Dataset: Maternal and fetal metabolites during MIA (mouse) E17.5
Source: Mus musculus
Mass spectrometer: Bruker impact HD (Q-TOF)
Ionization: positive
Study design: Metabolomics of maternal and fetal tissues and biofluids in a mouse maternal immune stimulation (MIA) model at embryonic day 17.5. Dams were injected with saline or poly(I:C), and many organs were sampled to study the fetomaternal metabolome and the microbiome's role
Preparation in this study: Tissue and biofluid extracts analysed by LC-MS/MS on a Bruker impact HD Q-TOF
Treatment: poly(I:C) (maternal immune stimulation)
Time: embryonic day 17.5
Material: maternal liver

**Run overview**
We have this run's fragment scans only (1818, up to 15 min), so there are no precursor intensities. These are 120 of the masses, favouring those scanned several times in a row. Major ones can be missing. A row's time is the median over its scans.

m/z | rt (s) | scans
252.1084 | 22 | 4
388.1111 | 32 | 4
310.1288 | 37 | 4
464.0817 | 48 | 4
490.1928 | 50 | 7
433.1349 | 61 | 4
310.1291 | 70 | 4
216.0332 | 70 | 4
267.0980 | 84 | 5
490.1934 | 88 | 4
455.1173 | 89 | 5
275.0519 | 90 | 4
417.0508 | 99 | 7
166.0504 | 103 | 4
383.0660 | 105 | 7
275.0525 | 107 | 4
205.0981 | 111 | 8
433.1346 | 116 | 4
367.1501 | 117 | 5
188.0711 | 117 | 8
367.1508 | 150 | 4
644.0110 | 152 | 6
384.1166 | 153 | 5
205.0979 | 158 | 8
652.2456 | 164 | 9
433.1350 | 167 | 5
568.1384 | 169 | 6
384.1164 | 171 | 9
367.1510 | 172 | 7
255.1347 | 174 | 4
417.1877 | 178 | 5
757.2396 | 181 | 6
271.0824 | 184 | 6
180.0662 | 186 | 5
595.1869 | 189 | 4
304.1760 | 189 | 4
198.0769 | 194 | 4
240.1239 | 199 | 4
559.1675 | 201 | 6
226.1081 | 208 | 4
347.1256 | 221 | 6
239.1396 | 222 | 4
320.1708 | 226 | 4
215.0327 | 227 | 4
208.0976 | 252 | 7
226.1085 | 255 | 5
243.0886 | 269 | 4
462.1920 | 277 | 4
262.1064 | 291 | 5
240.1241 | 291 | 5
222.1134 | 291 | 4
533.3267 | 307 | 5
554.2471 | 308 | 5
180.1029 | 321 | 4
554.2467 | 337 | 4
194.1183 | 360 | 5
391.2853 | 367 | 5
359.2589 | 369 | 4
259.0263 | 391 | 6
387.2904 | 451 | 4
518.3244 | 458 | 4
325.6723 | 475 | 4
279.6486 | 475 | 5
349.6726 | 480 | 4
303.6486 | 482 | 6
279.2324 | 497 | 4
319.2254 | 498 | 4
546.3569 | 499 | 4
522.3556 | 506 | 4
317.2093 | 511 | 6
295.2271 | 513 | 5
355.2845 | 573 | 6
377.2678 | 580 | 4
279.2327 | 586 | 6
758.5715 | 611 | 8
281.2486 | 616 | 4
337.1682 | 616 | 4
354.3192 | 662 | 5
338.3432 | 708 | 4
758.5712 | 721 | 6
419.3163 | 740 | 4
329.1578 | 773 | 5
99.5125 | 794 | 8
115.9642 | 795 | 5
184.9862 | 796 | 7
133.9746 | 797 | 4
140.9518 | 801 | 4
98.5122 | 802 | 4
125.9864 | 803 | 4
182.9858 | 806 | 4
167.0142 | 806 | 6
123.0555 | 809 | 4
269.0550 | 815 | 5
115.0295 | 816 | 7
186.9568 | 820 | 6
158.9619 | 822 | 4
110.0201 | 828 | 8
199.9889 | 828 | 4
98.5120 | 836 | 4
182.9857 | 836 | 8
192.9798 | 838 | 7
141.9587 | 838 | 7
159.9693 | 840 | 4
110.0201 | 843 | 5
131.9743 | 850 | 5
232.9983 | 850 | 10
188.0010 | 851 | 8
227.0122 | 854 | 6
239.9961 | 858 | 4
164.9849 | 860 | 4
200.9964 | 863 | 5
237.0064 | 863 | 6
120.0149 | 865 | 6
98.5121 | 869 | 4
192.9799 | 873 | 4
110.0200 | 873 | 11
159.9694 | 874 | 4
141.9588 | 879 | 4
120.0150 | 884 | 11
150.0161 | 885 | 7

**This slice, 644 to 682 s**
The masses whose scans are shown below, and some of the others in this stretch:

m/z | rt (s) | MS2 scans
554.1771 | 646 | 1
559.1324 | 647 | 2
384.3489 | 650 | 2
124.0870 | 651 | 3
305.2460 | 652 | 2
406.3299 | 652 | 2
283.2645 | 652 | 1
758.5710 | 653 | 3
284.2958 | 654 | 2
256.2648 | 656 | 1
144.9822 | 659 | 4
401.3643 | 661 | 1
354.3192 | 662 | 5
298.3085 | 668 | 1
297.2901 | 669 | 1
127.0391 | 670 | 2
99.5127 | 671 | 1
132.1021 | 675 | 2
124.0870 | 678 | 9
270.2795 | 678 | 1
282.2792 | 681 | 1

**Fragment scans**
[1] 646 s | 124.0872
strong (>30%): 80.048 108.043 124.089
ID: Best ion formula, uncertain: C6H10N3+. This scan alone may not settle the call.

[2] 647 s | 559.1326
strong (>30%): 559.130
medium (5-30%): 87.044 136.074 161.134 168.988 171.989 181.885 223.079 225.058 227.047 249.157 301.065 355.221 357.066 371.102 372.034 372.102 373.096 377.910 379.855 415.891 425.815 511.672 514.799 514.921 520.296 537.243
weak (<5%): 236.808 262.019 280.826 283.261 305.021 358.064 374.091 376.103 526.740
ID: By mass alone: 161.134 C12H17+, 87.044 C4H7O2+.

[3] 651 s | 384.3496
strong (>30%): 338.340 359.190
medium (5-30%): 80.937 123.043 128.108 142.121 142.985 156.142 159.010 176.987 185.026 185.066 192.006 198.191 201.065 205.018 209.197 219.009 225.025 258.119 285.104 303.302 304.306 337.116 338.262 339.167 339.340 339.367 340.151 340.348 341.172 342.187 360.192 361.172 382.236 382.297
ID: The ion is C23H46NO3+. This scan alone may not settle the call.

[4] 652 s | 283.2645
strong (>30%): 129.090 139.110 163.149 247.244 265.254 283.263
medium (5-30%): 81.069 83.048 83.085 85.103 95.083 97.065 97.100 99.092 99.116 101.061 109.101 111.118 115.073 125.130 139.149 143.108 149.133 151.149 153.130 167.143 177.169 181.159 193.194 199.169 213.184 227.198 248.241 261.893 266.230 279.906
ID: Fragments: 265.254 C18H33O+, 247.244 C18H31+, 129.090 C7H13O2+, 109.101 C8H13+. The ion is C18H35O2+.
Structure candidates for C18H34O2 [M+H]+, most likely first:
0.11 5-tetradecyloxolan-2-one, CCCCCCCCCCCCCCC1CCC(=O)O1
0.04 6-tridecyloxan-2-one, CCCCCCCCCCCCCC1CCCC(=O)O1
0.85 something else

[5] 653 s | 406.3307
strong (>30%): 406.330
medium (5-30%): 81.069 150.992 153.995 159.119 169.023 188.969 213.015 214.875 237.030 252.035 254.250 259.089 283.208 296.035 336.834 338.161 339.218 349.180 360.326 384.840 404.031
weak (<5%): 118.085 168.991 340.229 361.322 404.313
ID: Precursor loses CH2O2 to 360.326. The ion is C23H45NNaO3+. This ion alone may not settle the call.

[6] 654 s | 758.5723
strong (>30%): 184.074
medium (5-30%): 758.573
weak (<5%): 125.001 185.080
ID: A weak lead: PC 34:2, C42H80NO8P, [M+H]+.

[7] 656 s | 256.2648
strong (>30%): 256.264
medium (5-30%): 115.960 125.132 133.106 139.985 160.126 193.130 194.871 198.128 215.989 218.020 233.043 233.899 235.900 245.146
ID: Best ion formula, uncertain: C16H34NO+. This scan alone may not settle the call.

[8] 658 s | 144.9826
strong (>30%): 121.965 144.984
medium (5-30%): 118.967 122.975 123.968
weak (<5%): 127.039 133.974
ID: Likely inorganic or metal-containing ion.

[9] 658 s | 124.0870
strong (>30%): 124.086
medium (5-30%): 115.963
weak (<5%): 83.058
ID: Best ion formula, uncertain: C6H10N3+. This scan alone may not settle the call.

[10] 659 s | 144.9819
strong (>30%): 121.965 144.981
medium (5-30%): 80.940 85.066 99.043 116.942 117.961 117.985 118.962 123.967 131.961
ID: Likely inorganic or metal-containing ion.

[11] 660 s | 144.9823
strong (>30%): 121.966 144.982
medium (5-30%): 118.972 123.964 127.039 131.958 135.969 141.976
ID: Likely inorganic or metal-containing ion.

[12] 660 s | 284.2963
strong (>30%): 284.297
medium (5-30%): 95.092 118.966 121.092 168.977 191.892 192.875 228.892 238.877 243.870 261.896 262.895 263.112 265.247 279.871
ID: Best ion formula, uncertain: C18H38NO+. This scan alone may not settle the call.

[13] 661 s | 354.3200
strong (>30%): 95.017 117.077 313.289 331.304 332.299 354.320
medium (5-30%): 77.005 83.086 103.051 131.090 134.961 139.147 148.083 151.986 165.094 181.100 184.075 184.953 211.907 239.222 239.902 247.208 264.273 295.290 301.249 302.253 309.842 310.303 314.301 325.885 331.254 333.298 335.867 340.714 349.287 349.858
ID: By mass alone: 139.147 C10H19+, 83.086 C6H11+.

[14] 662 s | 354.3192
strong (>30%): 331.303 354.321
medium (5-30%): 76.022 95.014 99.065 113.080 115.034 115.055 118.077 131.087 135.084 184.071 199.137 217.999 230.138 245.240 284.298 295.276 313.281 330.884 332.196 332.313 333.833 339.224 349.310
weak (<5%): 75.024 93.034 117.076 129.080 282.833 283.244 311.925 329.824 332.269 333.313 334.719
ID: By mass alone: 115.055 C9H7+, 95.014 C5H3O2+.

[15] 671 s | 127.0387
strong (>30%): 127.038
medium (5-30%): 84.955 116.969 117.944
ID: Best ion formula, uncertain: C6H7O3+.

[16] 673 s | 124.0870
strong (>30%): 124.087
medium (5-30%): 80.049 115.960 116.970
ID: Likely formula C6H9N3 ([M+H]+, ion C6H10N3+).

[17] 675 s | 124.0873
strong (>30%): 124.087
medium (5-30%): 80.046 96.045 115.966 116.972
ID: Best ion formula, uncertain: C6H10N3+. This scan alone may not settle the call.

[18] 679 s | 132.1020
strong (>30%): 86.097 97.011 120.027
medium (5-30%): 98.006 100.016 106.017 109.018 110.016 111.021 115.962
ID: Precursor loses CH2O2 to 86.097. By mass alone: 86.097 C5H12N+.

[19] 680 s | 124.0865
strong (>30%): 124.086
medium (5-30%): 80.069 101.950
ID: The ion is C6H10N3+. This scan alone may not settle the call.

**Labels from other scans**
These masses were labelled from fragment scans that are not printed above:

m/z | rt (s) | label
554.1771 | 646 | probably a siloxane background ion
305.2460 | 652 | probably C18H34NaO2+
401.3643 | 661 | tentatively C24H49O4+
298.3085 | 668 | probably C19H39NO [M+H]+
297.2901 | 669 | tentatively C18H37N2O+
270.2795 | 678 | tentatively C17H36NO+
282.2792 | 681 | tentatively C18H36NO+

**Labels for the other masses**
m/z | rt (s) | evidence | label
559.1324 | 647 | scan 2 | unknown
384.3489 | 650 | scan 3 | probably C23H46NO3+
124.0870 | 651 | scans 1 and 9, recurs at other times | tentatively C6H10N3+ (perhaps background, or a peak's tail)
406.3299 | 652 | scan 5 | probably C23H45NNaO3+
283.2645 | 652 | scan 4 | C18H35O2+
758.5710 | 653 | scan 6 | tentatively PC 34:2, C42H80NO8P [M+H]+
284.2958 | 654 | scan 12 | tentatively C18H38NO+
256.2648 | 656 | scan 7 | tentatively C16H34NO+
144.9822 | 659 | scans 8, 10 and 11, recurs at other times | probably an inorganic or metal-containing ion (perhaps background, or a peak's tail)
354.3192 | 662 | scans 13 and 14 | unknown
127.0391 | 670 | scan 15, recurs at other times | tentatively C6H7O3+ (perhaps background, or a peak's tail)
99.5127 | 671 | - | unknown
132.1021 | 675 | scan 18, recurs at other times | unknown (perhaps background, or a peak's tail)
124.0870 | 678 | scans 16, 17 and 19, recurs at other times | probably C6H9N3 [M+H]+ (perhaps background, or a peak's tail)